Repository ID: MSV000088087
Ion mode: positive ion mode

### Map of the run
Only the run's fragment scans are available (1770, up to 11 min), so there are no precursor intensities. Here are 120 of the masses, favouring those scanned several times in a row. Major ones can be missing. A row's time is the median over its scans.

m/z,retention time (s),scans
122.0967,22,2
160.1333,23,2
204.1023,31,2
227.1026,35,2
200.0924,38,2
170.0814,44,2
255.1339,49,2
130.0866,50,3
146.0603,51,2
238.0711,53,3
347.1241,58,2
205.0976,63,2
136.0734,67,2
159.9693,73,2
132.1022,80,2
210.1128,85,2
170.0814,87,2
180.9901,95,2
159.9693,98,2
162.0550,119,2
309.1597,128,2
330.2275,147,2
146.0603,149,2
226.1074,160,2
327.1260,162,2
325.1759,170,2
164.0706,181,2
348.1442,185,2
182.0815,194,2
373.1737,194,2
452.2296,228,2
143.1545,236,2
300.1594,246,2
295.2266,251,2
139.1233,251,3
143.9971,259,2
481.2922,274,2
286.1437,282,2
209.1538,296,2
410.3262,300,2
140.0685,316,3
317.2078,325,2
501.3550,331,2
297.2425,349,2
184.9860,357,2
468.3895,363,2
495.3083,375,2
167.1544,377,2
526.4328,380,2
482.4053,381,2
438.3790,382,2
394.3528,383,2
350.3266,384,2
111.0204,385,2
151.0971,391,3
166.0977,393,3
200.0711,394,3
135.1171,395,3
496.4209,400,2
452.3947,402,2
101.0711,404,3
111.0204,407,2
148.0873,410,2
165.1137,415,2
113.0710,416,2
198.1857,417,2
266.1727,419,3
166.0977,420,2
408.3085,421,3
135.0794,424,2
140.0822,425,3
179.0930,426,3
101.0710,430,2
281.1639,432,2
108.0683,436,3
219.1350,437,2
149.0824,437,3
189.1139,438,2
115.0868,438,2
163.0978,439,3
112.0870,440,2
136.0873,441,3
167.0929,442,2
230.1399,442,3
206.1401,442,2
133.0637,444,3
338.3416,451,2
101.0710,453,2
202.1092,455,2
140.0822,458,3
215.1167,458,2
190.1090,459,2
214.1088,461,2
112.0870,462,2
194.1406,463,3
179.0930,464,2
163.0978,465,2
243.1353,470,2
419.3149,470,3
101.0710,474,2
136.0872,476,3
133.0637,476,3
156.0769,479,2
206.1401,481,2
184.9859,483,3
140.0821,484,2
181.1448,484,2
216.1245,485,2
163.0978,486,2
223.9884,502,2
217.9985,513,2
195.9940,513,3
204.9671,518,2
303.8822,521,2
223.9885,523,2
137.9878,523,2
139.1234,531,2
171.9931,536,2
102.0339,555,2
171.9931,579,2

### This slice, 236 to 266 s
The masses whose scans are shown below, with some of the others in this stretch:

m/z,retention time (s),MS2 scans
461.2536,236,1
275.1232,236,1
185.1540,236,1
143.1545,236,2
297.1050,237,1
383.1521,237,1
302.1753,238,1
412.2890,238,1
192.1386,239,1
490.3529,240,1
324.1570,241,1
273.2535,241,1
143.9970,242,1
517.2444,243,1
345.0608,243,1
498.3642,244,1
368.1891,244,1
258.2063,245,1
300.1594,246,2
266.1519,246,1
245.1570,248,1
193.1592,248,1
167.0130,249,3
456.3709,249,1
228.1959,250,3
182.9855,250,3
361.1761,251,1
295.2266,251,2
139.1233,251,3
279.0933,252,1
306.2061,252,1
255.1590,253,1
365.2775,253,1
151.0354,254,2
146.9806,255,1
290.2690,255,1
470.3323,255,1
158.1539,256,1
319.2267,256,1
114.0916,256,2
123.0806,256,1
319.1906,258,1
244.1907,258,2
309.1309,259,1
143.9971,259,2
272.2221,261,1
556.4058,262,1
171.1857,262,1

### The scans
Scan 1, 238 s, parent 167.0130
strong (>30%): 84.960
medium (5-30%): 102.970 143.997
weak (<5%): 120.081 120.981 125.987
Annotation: Reads as inorganic or metal-containing ion. Confidence 0.80.

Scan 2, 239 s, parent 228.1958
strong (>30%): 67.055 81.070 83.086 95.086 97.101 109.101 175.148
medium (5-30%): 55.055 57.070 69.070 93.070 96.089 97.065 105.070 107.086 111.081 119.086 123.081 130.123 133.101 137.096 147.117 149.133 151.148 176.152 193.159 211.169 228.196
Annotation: Composition C13H26NO2+; not identified further. Confidence 1.00. Class: Fatty Acyls.
Peak assignments:
  55.055 C4H7+ (C9H19NO2 lost)
  57.070 C4H9+ (C9H17NO2 lost)
  67.055 C5H7+ (C8H19NO2 lost)
  69.070 C5H9+ (C8H17NO2 lost)
  81.070 C6H9+ (C7H17NO2 lost)
  83.086 C6H11+ (C7H15NO2 lost)
  93.070 C7H9+
  95.086 C7H11+ (C6H15NO2 lost)
  97.065 C6H9O+ (C7H17NO lost)
  97.101 C7H13+ (C6H13NO2 lost)
  105.070 C8H9+
  107.086 C8H11+
  109.101 C8H13+ (C5H13NO2 lost)
  111.081 C7H11O+ (C6H15NO lost)
  119.086 C9H11+
  123.081 C8H11O+
  130.123 C7H16NO+ (C6H10O lost)
  133.101 C10H13+
  147.117 C11H15+
  149.133 C11H17+
  151.148 C11H19+ (C2H7NO2 lost)
  175.148 C13H19+ (2 H2O + NH3 lost)
  193.159 C13H21O+ (H2O + NH3 lost)
  211.169 C13H23O2+ (NH3 lost)
  228.196 precursor

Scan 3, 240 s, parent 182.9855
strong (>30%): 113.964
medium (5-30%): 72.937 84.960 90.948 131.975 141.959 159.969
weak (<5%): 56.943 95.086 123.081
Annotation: Reads as inorganic or metal-containing ion. Confidence 0.80.

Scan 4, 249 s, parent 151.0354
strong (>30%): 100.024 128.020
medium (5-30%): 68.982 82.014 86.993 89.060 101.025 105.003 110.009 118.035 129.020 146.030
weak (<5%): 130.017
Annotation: Likely magnesium adduct ion: MgC5H7N2O2+. Confidence 0.79.

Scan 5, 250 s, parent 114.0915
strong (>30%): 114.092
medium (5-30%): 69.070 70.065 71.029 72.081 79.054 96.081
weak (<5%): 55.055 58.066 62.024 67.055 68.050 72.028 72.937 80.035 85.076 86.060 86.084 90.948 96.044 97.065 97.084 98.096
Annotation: Ion C6H12NO+, likely [M+H]+ of C6H11NO; structure open. Confidence 0.86.
Candidates for C6H11NO [M+H]+, with the chance of each:
  3-iminohexan-2-one, CCCC(=N)C(C)=O: 0.08
  2-Acetylpyrrolidine, CC(=O)C1CCCN1: 0.05
  5-iminohexan-2-one, CC(=N)CCC(C)=O: 0.03
  not listed: 0.84
Peak assignments:
  55.055 C4H7+ (C2H5NO lost)
  58.066 C3H8N+ (C3H4O lost)
  68.050 C4H6N+ (C2H6O lost)
  69.070 C5H9+ (CH3NO lost)
  70.065 C4H8N+ (C2H4O lost)
  72.081 C4H10N+ (C2H2O lost)
  79.054 C6H7+ (H2O + NH3 lost)
  86.060 C4H8NO+ (C2H4 lost)
  96.081 C6H10N+ (H2O lost)
  97.065 C6H9O+ (NH3 lost)
  114.092 precursor

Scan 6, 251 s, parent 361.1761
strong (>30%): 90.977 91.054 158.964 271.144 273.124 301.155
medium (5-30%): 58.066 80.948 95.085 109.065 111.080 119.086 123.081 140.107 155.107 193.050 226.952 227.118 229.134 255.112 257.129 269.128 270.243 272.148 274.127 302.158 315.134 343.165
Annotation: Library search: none. No confident formula. Precursor loses C2H4O2 to 301.155, C5H8O4 to 229.134. By mass alone: 155.107 C9H15O2+, 140.107 C8H14NO+, 123.081 C8H11O+, 119.086 C9H11+, 111.080 C7H11O+, 109.065 C7H9O+, 95.085 C7H11+, 91.054 C7H7+, 58.066 C3H8N+. Often a marker: 91.054 (benzyl or tropylium); isomers are possible.

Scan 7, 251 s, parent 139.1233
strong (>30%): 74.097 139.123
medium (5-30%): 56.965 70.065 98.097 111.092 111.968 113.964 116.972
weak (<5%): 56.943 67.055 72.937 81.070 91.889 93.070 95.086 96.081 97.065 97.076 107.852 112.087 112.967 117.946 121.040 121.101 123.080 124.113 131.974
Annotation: Ion formula probably C8H15N2+. The call may need more than this one scan. Confidence 0.73.
Peak assignments:
  67.055 C5H7+ (C3H8N2 lost)
  70.065 C4H8N+ (C4H7N lost)
  74.097 C4H12N+ (C4H3N lost)
  81.070 C6H9+ (C2H6N2 lost)
  93.070 C7H9+ (CH6N2 lost)
  95.086 C7H11+ (CH4N2 lost)
  96.081 C6H10N+ (C2H5N lost)
  97.076 C5H9N2+ (C3H6 lost)
  98.097 C6H12N+ (C2H3N lost)
  111.092 C6H11N2+ (C2H4 lost)
  139.123 precursor

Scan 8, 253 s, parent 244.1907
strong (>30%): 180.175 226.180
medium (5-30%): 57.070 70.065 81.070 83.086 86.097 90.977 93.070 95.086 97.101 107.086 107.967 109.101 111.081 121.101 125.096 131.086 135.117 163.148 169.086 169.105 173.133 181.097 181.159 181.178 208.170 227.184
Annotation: Ion C13H26NO3+, likely [M+H]+ of C13H25NO3; structure open. Confidence 0.94. Class: Fatty Acyls.
Candidates for C13H25NO3 [M+H]+, with the chance of each:
  13-amino-13-oxotridecanoic acid, NC(=O)CCCCCCCCCCCC(=O)O (in silico): 0.21
  not listed: 0.79
Peak assignments:
  57.070 C4H9+ (C9H17NO3 lost)
  70.065 C4H8N+ (C9H18O3 lost)
  81.070 C6H9+ (C7H17NO3 lost)
  83.086 C6H11+ (C7H15NO3 lost)
  86.097 C5H12N+ (C8H14O3 lost)
  93.070 C7H9+
  95.086 C7H11+ (C6H15NO3 lost)
  97.101 C7H13+ (C6H13NO3 lost)
  107.086 C8H11+
  109.101 C8H13+ (C5H13NO3 lost)
  111.081 C7H11O+ (C6H15NO2 lost)
  121.101 C9H13+
  125.096 C8H13O+ (C5H13NO2 lost)
  131.086 C10H11+
  135.117 C10H15+
  163.148 C12H19+
  173.133 C13H17+
  180.175 C12H22N+ (CH2O2 + H2O lost)
  181.159 C12H21O+ (CH5NO2 lost)
  208.170 C13H22NO+ (2 H2O lost)
  226.180 C13H24NO2+ (H2O lost)

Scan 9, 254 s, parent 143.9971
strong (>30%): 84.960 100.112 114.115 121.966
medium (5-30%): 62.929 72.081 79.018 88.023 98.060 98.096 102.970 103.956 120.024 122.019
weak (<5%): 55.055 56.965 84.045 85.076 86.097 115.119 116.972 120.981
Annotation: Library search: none. No confident formula. By mass alone: 79.018 C5H3O+.

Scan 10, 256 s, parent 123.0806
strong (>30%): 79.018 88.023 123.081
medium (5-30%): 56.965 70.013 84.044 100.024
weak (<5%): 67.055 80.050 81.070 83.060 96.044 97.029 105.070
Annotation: Ion C8H11O+, likely [M+H]+ of C8H10O; structure open.

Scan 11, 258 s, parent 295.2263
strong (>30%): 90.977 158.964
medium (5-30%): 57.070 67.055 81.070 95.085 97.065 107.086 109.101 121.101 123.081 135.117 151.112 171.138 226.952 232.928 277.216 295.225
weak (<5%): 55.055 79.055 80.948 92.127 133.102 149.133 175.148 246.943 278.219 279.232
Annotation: Ion C18H31O3+, likely [M+H]+ of C18H30O3; structure open. Some main peaks are unassigned, so the spectrum may be mixed.

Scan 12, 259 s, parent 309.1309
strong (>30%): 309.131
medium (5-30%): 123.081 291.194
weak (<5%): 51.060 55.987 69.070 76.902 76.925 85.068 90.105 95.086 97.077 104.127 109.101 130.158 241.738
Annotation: Ion formula probably C14H22NaO6+. Another ion of the same compound would help confirm this.

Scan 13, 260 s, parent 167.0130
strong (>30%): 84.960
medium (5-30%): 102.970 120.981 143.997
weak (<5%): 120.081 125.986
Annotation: Reads as inorganic or metal-containing ion. Confidence 0.80.

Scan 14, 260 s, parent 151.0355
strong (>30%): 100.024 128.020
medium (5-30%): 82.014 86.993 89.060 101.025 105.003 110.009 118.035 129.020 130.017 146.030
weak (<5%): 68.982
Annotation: Likely magnesium adduct ion: MgC5H7N2O2+. Confidence 0.79.

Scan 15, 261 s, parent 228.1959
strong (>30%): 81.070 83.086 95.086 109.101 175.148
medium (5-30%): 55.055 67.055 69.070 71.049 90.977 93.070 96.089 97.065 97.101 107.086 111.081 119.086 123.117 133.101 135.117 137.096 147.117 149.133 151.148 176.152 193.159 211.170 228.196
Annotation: Composition C13H26NO2+; not identified further. Confidence 1.00. Class: Fatty Acyls.
Peak assignments:
  55.055 C4H7+ (C9H19NO2 lost)
  67.055 C5H7+ (C8H19NO2 lost)
  69.070 C5H9+ (C8H17NO2 lost)
  71.049 C4H7O+ (C9H19NO lost)
  81.070 C6H9+ (C7H17NO2 lost)
  83.086 C6H11+ (C7H15NO2 lost)
  93.070 C7H9+
  95.086 C7H11+ (C6H15NO2 lost)
  97.065 C6H9O+ (C7H17NO lost)
  97.101 C7H13+ (C6H13NO2 lost)
  107.086 C8H11+
  109.101 C8H13+ (C5H13NO2 lost)
  111.081 C7H11O+ (C6H15NO lost)
  119.086 C9H11+
  123.117 C9H15+ (C4H11NO2 lost)
  133.101 C10H13+
  135.117 C10H15+
  147.117 C11H15+
  149.133 C11H17+
  151.148 C11H19+ (C2H7NO2 lost)
  175.148 C13H19+ (2 H2O + NH3 lost)
  193.159 C13H21O+ (H2O + NH3 lost)
  211.170 C13H23O2+ (NH3 lost)
  228.196 precursor

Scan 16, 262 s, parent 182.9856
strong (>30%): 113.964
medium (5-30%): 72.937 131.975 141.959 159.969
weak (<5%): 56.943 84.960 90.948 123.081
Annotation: Reads as inorganic or metal-containing ion. Confidence 0.80.

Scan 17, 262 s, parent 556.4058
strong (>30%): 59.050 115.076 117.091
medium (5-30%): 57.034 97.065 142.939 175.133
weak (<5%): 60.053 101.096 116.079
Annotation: Ion C27H58NO10+, likely [M+NH4]+ of C27H54O10; structure open. Confidence 0.94. Class: Organooxygen compounds.
Candidates for C27H54O10 [M+NH4]+, with the chance of each:
  CC(O)COC(C)COC(C)COC(C)COC(C)COC(C)COC(C)COC(C)COCC1CO1 (in silico): 0.11
  CC(CO)OCC(C)OCC(C)OCC(C)OCC(C)OCC(C)OCC(C)OCC(C)OCC1CO1 (in silico): 0.03
  not listed: 0.86
Peak assignments:
  57.034 C3H5O+
  59.050 C3H7O+
  97.065 C6H9O+
  115.076 C6H11O2+
  117.091 C6H13O2+
  175.133 C9H19O3+

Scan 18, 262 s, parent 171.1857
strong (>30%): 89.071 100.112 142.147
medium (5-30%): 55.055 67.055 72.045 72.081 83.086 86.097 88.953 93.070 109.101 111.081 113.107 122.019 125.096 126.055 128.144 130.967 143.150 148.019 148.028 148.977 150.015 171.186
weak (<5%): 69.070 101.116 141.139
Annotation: Ion C10H23N2+, likely [M+H]+ of C10H22N2; structure open. Confidence 0.83.
Peak assignments:
  55.055 C4H7+ (C6H16N2 lost)
  67.055 C5H7+
  69.070 C5H9+ (C5H14N2 lost)
  72.081 C4H10N+ (C6H13N lost)
  83.086 C6H11+ (C4H12N2 lost)
  86.097 C5H12N+ (C5H11N lost)
  93.070 C7H9+
  100.112 C6H14N+ (C4H9N lost)
  113.107 C6H13N2+ (C4H10 lost)
  128.144 C8H18N+ (C2H5N lost)
  141.139 C8H17N2+ (C2H6 lost)
  171.186 precursor

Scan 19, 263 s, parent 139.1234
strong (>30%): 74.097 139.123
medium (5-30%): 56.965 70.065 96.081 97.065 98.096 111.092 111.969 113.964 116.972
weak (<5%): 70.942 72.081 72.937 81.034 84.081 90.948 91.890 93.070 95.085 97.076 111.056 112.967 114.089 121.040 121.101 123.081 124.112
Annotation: Ion formula probably C8H15N2+. The call may need more than this one scan. Confidence 0.73.
Peak assignments:
  70.065 C4H8N+ (C4H7N lost)
  72.081 C4H10N+ (C4H5N lost)
  74.097 C4H12N+ (C4H3N lost)
  84.081 C5H10N+ (C3H5N lost)
  93.070 C7H9+ (CH6N2 lost)
  95.085 C7H11+ (CH4N2 lost)
  96.081 C6H10N+ (C2H5N lost)
  97.076 C5H9N2+ (C3H6 lost)
  98.096 C6H12N+ (C2H3N lost)
  111.092 C6H11N2+ (C2H4 lost)
  139.123 precursor

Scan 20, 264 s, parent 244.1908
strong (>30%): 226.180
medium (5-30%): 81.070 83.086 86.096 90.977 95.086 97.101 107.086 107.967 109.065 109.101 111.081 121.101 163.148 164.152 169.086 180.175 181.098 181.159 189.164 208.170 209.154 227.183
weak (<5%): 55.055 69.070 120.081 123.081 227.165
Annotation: Ion C13H26NO3+, likely [M+H]+ of C13H25NO3; structure open. Confidence 0.93. Class: Fatty Acyls.
Candidates for C13H25NO3 [M+H]+, with the chance of each:
  13-amino-13-oxotridecanoic acid, NC(=O)CCCCCCCCCCCC(=O)O (in silico): 0.21
  not listed: 0.79
Peak assignments:
  55.055 C4H7+ (C9H19NO3 lost)
  69.070 C5H9+ (C8H17NO3 lost)
  81.070 C6H9+ (C7H17NO3 lost)
  83.086 C6H11+ (C7H15NO3 lost)
  86.096 C5H12N+ (C8H14O3 lost)
  95.086 C7H11+ (C6H15NO3 lost)
  97.101 C7H13+ (C6H13NO3 lost)
  107.086 C8H11+
  109.065 C7H9O+
  109.101 C8H13+ (C5H13NO3 lost)
  111.081 C7H11O+ (C6H15NO2 lost)
  120.081 C8H10N+
  121.101 C9H13+
  123.081 C8H11O+
  163.148 C12H19+
  180.175 C12H22N+ (CH2O2 + H2O lost)
  181.159 C12H21O+ (CH5NO2 lost)
  208.170 C13H22NO+ (2 H2O lost)
  209.154 C13H21O2+ (H2O + NH3 lost)
  226.180 C13H24NO2+ (H2O lost)
  227.165 C13H23O3+ (NH3 lost)

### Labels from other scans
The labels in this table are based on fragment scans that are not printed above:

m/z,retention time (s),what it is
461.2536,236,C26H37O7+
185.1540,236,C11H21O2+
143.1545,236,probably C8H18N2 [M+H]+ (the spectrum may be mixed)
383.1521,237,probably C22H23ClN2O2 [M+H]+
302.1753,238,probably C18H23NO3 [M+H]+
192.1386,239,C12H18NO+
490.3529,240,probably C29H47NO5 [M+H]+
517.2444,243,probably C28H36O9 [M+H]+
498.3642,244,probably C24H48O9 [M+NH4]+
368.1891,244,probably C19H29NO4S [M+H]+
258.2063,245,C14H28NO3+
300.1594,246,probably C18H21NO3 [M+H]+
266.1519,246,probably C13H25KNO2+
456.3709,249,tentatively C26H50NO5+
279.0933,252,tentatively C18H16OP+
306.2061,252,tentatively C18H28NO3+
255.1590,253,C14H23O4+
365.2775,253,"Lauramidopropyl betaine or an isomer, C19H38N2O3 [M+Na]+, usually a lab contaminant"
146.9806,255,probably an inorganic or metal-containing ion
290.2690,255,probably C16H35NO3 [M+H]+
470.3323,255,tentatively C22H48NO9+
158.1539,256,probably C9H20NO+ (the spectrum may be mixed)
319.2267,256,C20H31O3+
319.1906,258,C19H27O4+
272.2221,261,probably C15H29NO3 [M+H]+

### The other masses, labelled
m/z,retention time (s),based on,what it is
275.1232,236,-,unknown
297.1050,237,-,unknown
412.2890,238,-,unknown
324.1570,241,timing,probably [M+Na]+ of the molecule that gives 302.1753 (C18H23NO3)
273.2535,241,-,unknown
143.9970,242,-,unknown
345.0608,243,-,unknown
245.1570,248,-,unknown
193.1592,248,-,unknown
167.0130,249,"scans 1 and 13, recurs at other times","probably an inorganic or metal-containing ion (perhaps background, or a peak's tail)"
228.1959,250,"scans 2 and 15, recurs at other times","C13H26NO2+ (perhaps background, or a peak's tail)"
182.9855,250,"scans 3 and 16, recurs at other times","probably an inorganic or metal-containing ion (perhaps background, or a peak's tail)"
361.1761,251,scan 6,unknown
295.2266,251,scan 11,probably C18H30O3 [M+H]+ (the spectrum may be mixed)
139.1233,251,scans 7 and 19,tentatively C8H15N2+
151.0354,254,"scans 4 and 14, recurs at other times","probably a magnesium adduct ion (perhaps background, or a peak's tail)"
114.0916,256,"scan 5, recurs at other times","probably C6H11NO [M+H]+ (perhaps background, or a peak's tail)"
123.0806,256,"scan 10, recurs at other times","probably C8H10O [M+H]+ (perhaps background, or a peak's tail)"
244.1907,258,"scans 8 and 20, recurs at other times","probably C13H25NO3 [M+H]+ (perhaps background, or a peak's tail)"
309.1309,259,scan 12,tentatively C14H22NaO6+
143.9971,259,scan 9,unknown
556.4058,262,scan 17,probably C27H54O10 [M+NH4]+
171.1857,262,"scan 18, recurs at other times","probably C10H22N2 [M+H]+ (perhaps background, or a peak's tail)"

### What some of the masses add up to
- At 238 s, 2 masses probably come from one molecule, C18H23NO3: 302.1753 [M+H]+ and 324.1570 [M+Na]+.